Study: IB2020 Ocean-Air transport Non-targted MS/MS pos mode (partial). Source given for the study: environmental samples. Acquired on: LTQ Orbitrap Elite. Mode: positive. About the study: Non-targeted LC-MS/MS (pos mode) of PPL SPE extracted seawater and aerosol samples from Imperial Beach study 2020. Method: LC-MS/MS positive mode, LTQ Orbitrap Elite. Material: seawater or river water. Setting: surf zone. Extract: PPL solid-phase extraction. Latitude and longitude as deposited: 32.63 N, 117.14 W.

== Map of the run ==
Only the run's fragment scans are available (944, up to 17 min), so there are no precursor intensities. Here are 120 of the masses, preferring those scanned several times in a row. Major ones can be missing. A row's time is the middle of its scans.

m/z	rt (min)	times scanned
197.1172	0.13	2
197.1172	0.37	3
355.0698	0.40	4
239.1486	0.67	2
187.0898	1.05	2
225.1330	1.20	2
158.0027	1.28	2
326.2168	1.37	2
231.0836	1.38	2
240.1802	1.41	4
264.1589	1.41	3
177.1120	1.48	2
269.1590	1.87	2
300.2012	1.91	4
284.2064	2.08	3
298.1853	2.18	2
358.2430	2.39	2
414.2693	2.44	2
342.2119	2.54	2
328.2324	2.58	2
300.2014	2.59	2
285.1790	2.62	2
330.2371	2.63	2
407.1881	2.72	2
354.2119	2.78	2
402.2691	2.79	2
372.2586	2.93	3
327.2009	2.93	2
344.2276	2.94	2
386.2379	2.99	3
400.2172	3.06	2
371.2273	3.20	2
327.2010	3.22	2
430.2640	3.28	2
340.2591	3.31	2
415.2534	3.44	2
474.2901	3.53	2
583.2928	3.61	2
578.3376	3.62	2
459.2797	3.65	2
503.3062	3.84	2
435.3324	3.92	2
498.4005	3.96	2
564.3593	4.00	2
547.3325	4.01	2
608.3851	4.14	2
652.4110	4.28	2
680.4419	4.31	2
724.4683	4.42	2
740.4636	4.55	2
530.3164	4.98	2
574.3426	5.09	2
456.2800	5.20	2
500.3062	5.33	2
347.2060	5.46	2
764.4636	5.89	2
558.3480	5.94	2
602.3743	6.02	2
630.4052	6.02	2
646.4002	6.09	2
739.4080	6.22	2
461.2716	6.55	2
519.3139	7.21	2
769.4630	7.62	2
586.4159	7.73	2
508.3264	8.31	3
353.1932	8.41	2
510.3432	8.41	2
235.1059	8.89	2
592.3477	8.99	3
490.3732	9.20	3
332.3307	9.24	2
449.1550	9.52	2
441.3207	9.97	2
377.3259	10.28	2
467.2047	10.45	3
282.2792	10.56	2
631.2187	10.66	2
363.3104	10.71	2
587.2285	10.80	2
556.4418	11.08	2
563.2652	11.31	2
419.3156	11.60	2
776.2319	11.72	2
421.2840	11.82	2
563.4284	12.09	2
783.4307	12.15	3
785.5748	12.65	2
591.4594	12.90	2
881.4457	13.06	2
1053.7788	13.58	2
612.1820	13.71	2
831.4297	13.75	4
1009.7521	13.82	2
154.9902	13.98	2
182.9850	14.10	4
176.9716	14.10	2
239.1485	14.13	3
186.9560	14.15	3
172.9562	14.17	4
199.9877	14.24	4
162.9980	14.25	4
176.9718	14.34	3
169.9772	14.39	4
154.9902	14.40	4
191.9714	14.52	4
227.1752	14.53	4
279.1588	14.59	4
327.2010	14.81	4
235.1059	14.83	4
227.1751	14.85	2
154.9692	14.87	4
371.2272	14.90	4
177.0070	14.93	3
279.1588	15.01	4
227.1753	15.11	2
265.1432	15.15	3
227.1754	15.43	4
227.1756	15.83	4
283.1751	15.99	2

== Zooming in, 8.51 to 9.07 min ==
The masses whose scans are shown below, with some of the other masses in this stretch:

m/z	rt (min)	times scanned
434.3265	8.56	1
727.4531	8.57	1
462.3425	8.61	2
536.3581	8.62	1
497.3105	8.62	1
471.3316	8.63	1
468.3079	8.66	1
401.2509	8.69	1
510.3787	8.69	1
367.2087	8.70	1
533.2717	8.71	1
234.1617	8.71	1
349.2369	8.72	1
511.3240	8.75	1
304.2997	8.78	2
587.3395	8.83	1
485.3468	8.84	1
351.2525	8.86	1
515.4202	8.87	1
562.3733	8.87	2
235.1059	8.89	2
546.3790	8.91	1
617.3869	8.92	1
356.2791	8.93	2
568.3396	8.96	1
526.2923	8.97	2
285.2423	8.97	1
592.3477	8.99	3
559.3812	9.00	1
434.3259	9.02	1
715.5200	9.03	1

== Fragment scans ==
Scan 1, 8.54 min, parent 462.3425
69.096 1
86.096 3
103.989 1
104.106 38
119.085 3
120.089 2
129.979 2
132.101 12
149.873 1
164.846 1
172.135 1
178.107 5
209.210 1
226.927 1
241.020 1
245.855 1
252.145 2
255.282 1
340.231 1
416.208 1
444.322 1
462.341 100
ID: [M+H]+ of C24H47NO7; a weak lead is LDGCC 14:0, CCCCCCCCCCCCCC(=O)OCC(O)COC(OCC[N+](C)(C)C)C(=O)[O-] or something close to it. Estimated probability 0.60.
Peak formulas, by exact mass: 462.341 C24H48NO7+ (precursor); 178.107 C7H16NO4+; 132.101 C6H14NO2+; 119.085 C9H11+; 104.106 C5H14NO+; 86.096 C5H12N+

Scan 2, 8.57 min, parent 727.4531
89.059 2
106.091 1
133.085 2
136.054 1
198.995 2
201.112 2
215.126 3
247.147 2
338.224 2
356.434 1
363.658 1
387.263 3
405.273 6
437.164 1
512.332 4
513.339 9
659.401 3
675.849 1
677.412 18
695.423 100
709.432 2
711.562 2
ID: Precursor loses CH4O to 695.423. Candidate ion formulas, none certain: C41H63N2O9+ 0.14. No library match.

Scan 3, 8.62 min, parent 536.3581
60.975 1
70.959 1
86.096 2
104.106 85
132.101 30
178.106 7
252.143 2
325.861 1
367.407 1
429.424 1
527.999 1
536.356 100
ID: Best ion formula, uncertain: C30H50NO7+. Another ion of the same compound would help confirm this. Estimated probability 0.67.
Peak formulas, by exact mass: 536.356 C30H50NO7+ (precursor); 178.106 C7H16NO4+; 132.101 C6H14NO2+; 104.106 C5H14NO+

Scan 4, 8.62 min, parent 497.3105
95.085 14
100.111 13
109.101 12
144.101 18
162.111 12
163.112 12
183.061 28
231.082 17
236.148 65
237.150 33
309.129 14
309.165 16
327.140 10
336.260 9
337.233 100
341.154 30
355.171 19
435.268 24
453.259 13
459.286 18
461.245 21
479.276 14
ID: Best ion formula, uncertain: C27H45O8+. This scan alone may not settle the call.

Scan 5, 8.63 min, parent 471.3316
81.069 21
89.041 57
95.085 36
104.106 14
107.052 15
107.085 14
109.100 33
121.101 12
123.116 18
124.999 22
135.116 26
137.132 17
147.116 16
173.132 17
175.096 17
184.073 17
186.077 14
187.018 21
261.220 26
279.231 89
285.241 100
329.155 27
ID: Small ions: 173.132 C13H17+, 147.116 C11H15+, 137.132 C10H17+, 135.116 C10H15+, 123.116 C9H15+, 121.101 C9H13+, 109.100 C8H13+, 107.085 C8H11+, 104.106 C5H14NO+, 95.085 C7H11+, 81.069 C6H9+. Formula: undetermined. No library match.

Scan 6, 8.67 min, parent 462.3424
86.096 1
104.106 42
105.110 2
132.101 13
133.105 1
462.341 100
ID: [M+H]+ of C24H47NO7; a weak lead is LDGCC 14:0, CCCCCCCCCCCCCC(=O)OCC(O)COC(OCC[N+](C)(C)C)C(=O)[O-] or something close to it. Estimated probability 0.63.
Peak formulas, by exact mass: 462.341 C24H48NO7+ (precursor); 132.101 C6H14NO2+; 104.106 C5H14NO+

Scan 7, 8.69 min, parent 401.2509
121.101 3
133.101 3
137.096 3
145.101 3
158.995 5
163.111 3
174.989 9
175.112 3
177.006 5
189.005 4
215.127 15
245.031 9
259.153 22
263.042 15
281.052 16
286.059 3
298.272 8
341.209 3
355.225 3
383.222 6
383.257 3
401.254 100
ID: Small ions: 163.111 C11H15O+, 137.096 C9H13O+, 133.101 C10H13+, 121.101 C9H13+. Formula: undetermined. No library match.

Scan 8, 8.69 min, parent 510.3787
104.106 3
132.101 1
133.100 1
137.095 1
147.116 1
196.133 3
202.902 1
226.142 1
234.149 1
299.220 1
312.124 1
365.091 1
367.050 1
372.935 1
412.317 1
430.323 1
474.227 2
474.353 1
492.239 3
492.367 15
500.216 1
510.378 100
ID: Best ion formula, uncertain: C29H52NO6+. Estimated probability 0.79.
Possible structures for C29H51NO6 [M+H]+ (probability): CCCCCCCCCCCCCCCCCC1(C)OC(=O)C(CN2C(=O)CCC2C(=O)OC)C1O, p=0.16; CCC(CC(=O)C1CCN(C(=O)CCCCCCCCCCCCCCCCC(=O)O)CC1)C(=O)O, p=0.04; something else, p=0.80
Peak formulas, by exact mass: 510.378 C29H52NO6+ (precursor); 492.367 C29H50NO5+ (loss of H2O); 299.220 C17H31O4+; 226.142 C12H20NO3+; 196.133 C11H18NO2+; 147.116 C11H15+; 137.095 C9H13O+; 133.100 C10H13+; 132.101 C6H14NO2+; 104.106 C5H14NO+

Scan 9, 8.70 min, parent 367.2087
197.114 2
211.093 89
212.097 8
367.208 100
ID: Composition C18H32NaO6+; not identified further. Estimated probability 0.97.
Peak formulas, by exact mass: 367.208 C18H32NaO6+ (precursor); 211.093 C9H16NaO4+

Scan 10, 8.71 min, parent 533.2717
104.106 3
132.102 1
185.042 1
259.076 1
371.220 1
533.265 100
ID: Small ions: 132.102 C6H14NO2+, 104.106 C5H14NO+. Formula: undetermined. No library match.

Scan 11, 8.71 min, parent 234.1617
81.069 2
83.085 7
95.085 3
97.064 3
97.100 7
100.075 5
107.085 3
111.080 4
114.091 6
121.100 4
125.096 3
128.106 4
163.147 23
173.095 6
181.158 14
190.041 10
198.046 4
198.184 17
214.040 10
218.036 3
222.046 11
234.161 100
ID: Best ion formula, uncertain: C12H25ClNO+. Estimated probability 0.79.
Peak formulas, by exact mass: 234.161 C12H25ClNO+ (precursor); 198.184 C12H24NO+ (loss of HCl); 128.106 C7H14NO+; 125.096 C8H13O+; 121.100 C9H13+; 114.091 C6H12NO+; 111.080 C7H11O+; 107.085 C8H11+; 100.075 C5H10NO+; 97.100 C7H13+; 97.064 C6H9O+; 95.085 C7H11+; 83.085 C6H11+; 81.069 C6H9+

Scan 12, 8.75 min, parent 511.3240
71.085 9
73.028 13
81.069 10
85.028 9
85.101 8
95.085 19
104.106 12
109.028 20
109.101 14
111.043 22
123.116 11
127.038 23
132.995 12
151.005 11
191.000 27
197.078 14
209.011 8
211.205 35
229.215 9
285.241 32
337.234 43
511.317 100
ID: Small ions: 127.038 C6H7O3+, 123.116 C9H15+, 111.043 C6H7O2+, 109.101 C8H13+, 109.028 C6H5O2+, 104.106 C5H14NO+, 95.085 C7H11+, 85.101 C6H13+, 85.028 C4H5O2+, 81.069 C6H9+, 73.028 C3H5O2+, 71.085 C5H11+. Formula: undetermined. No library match.

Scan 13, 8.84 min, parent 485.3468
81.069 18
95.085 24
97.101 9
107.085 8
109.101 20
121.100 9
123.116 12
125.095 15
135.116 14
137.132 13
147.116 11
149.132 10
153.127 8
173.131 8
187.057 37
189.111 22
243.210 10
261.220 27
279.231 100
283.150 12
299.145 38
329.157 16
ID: Small ions: 173.131 C13H17+, 153.127 C10H17O+, 149.132 C11H17+, 147.116 C11H15+, 137.132 C10H17+, 135.116 C10H15+, 125.095 C8H13O+, 123.116 C9H15+, 121.100 C9H13+, 109.101 C8H13+, 107.085 C8H11+, 97.101 C7H13+, 95.085 C7H11+, 81.069 C6H9+. Formula: undetermined. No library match.

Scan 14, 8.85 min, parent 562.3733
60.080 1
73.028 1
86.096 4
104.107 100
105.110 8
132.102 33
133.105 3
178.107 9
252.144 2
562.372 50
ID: [M+H]+ of C32H51NO7; a weak lead is LDGCC 22:6, CCC=CCC=CCC=CCC=CCC=CCC=CCCC(=O)OCC(O)COC(OCC[N+](C)(C)C)C(=O)[O-] or something close to it. Estimated probability 0.65.
Peak formulas, by exact mass: 562.372 C32H52NO7+ (precursor); 178.107 C7H16NO4+; 132.102 C6H14NO2+; 104.107 C5H14NO+

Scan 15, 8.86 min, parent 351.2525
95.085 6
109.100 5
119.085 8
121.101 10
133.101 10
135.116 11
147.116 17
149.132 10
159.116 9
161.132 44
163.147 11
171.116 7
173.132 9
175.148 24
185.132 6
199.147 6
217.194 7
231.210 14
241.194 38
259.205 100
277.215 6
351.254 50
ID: Probably MG 18:4, C21H34O4, as [M+H]+. Estimated probability 0.73.
Peak formulas, by exact mass: 351.254 C21H35O4+ (precursor); 277.215 C18H29O2+ (loss of C3H6O2); 259.205 C18H27O+ (loss of C3H8O3); 241.194 C18H25+; 231.210 C17H27+; 217.194 C16H25+; 185.132 C14H17+; 175.148 C13H19+; 173.132 C13H17+; 171.116 C13H15+; 163.147 C12H19+; 161.132 C12H17+; 159.116 C12H15+; 149.132 C11H17+; 147.116 C11H15+; 135.116 C10H15+; 133.101 C10H13+; 121.101 C9H13+; 119.085 C9H11+; 109.100 C8H13+; 95.085 C7H11+

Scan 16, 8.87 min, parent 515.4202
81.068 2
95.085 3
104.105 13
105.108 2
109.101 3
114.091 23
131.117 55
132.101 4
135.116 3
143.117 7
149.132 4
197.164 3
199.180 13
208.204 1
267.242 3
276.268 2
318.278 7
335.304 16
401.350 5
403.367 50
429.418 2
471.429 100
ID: Likely formula C32H54N2O3 ([M+H]+, ion C32H55N2O3+). Estimated probability 0.93.
Peak formulas, by exact mass: 471.429 C31H55N2O+ (loss of CO2); 403.367 C26H47N2O+; 401.350 C26H45N2O+; 335.304 C21H39N2O+; 318.278 C21H36NO+; 199.180 C11H23N2O+; 149.132 C11H17+; 143.117 C7H15N2O+; 131.117 C6H15N2O+; 114.091 C6H12NO+

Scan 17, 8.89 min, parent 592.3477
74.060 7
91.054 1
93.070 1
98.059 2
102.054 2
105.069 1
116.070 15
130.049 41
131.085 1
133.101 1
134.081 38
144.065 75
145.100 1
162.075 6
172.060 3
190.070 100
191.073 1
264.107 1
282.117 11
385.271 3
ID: Candidate ion formulas, none certain: C32H50NO9+ 0.85. Under C32H50NO9+: fragments: 282.117 C10H20NO8+, 190.070 C7H12NO5+, 162.075 C6H12NO4+. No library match.

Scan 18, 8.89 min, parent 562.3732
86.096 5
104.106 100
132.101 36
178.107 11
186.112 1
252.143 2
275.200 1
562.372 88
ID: Best ion formula, uncertain: C32H52NO7+. Estimated probability 0.85.
Peak formulas, by exact mass: 562.372 C32H52NO7+ (precursor); 178.107 C7H16NO4+; 132.101 C6H14NO2+; 104.106 C5H14NO+; 86.096 C5H12N+

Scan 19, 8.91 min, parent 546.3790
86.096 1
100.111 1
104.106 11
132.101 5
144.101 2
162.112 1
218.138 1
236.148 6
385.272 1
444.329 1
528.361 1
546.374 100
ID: Lipid: LDGTS 22:6 (C32H51NO6, [M+H]+). Double-bond position and branching are not determined.
Peak formulas, by exact mass: 546.374 C32H52NO6+ (precursor); 444.329 C24H46NO6+; 385.272 C25H37O3+; 236.148 C10H22NO5+; 218.138 C10H20NO4+; 162.112 C7H16NO3+; 144.101 C7H14NO2+; 132.101 C6H14NO2+; 100.111 C6H14N+

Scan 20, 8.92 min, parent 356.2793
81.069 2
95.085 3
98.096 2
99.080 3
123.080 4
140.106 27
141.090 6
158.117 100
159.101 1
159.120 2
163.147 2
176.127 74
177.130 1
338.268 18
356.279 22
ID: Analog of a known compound (CC(C)CC1NC(=O)CCCCCCCC(C)OC(=O)CC1O); mass difference +28.0313, +C2H4. Ion C20H38NO4+, neutral C20H37NO4. The formula is firmer than the structure.
Peak formulas, by exact mass: 356.279 C20H38NO4+ (precursor); 338.268 C20H36NO3+ (loss of H2O); 176.127 C8H18NO3+; 163.147 C12H19+; 158.117 C8H16NO2+; 140.106 C8H14NO+; 123.080 C8H11O+

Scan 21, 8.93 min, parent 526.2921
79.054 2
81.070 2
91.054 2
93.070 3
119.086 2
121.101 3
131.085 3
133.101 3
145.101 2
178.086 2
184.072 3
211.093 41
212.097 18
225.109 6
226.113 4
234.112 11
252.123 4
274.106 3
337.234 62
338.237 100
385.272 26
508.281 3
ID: Best ion formula, uncertain: C27H45NO7P+.

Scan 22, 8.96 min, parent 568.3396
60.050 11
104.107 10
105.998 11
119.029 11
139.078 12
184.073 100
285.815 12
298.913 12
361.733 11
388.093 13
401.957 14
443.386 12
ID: lysophosphatidylcholine; LPC 22:6; C30H50NO7P; [M+H]+.
Peak formulas, by exact mass: 184.073 C5H15NO4P+; 104.107 C5H14NO+

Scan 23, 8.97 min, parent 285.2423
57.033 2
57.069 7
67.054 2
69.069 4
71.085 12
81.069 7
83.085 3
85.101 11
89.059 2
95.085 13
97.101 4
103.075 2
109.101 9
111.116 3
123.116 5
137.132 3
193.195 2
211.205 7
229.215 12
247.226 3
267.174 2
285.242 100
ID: Composition C17H33O3+; not identified further. Estimated probability 1.00.
Peak formulas, by exact mass: 285.242 C17H33O3+ (precursor); 247.226 C14H31O3+ (loss of C3H2); 229.215 C14H29O2+ (loss of C3H4O); 211.205 C14H27O+ (loss of C3H6O2); 193.195 C14H25+ (loss of C3H8O3); 137.132 C10H17+; 123.116 C9H15+; 111.116 C8H15+; 109.101 C8H13+; 103.075 C5H11O2+; 97.101 C7H13+; 95.085 C7H11+; 85.101 C6H13+; 83.085 C6H11+; 81.069 C6H9+; 71.085 C5H11+; 69.069 C5H9+; 67.054 C5H7+; 57.069 C4H9+; 57.033 C3H5O+

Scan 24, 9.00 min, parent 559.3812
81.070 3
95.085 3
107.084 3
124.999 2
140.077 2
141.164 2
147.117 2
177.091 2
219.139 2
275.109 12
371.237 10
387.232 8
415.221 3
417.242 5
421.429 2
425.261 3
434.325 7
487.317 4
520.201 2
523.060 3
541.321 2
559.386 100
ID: Small ions: 147.117 C11H15+, 95.085 C7H11+, 81.070 C6H9+. Formula: undetermined. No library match.

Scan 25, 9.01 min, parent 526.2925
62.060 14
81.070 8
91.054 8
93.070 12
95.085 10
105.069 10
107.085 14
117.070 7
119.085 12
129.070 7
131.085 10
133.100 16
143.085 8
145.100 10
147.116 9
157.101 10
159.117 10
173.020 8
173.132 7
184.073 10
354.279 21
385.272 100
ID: Composition C27H45NO7P+; not identified further. Estimated probability 1.00. Class: Glycerophospholipids.
Peak formulas, by exact mass: 385.272 C25H37O3+; 184.073 C5H15NO4P+; 173.132 C13H17+; 173.020 C3H10O6P+; 159.117 C12H15+; 157.101 C12H13+; 147.116 C11H15+; 145.100 C11H13+; 143.085 C11H11+; 133.100 C10H13+; 131.085 C10H11+; 129.070 C10H9+; 119.085 C9H11+; 117.070 C9H9+; 107.085 C8H11+; 105.069 C8H9+; 95.085 C7H11+; 93.070 C7H9+; 91.054 C7H7+; 81.070 C6H9+; 62.060 C2H8NO+

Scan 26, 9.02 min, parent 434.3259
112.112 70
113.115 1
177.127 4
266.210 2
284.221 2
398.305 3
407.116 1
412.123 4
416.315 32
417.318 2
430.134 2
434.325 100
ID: Composition C26H44NO4+; not identified further. Estimated probability 1.00. Class: Steroids and steroid derivatives.
Peak formulas, by exact mass: 434.325 C26H44NO4+ (precursor); 416.315 C26H42NO3+ (loss of H2O); 398.305 C26H40NO2+ (loss of 2 H2O); 177.127 C12H17O+; 112.112 C7H14N+

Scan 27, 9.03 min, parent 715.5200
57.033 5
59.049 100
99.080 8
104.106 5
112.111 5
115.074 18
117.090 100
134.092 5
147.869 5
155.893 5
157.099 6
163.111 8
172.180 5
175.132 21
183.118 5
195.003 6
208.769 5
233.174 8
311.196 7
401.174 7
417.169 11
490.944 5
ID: [M+H]+ of C36H74O13: PPG (12), CC(O)COC(C)COC(C)COC(C)COC(C)COC(C)COC(C)COC(C)COC(C)COC(C)COC(C)COC(C)CO. Estimated probability 0.92.
Possible structures for C36H74O13 [M+H]+ (probability): PPG (12), CC(O)COC(C)COC(C)COC(C)COC(C)COC(C)COC(C)COC(C)COC(C)COC(C)COC(C)COC(C)CO, p=0.92; something else, p=0.08
Peak formulas, by exact mass: 233.174 C12H25O4+; 175.132 C9H19O3+; 163.111 C11H15O+; 117.090 C6H13O2+; 115.074 C6H11O2+; 99.080 C6H11O+; 59.049 C3H7O+; 57.033 C3H5O+

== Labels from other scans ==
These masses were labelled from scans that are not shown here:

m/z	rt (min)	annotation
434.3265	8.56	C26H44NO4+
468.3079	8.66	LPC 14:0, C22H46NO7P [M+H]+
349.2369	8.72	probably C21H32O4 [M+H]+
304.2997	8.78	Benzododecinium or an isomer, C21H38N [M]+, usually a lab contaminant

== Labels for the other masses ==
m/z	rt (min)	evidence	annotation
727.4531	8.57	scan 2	unknown
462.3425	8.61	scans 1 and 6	tentatively LDGCC 14:0 or an isomer, C24H47NO7 [M+H]+
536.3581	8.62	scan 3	tentatively C30H50NO7+
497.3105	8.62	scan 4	tentatively C27H45O8+
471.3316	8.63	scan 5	unknown
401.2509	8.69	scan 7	unknown
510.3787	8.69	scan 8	tentatively C29H52NO6+
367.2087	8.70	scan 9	C18H32NaO6+
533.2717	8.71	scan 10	unknown
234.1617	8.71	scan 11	tentatively C12H25ClNO+
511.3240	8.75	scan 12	unknown
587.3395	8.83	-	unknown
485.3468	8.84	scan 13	unknown
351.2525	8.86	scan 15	likely MG 18:4, C21H34O4 [M+H]+
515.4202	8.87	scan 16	probably C32H54N2O3 [M+H]+
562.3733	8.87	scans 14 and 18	tentatively LDGCC 22:6 or an isomer, C32H51NO7 [M+H]+
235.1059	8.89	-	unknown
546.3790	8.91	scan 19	LDGTS 22:6, C32H51NO6 [M+H]+
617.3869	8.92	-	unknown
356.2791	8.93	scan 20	C20H38NO4+
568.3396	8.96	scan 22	LPC 22:6, C30H50NO7P [M+H]+
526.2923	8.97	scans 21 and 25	tentatively C27H45NO7P+
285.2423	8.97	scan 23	C17H33O3+
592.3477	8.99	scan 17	unknown
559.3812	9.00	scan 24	unknown
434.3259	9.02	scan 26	C26H44NO4+
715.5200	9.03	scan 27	PPG (12), C36H74O13 [M+H]+, usually a lab contaminant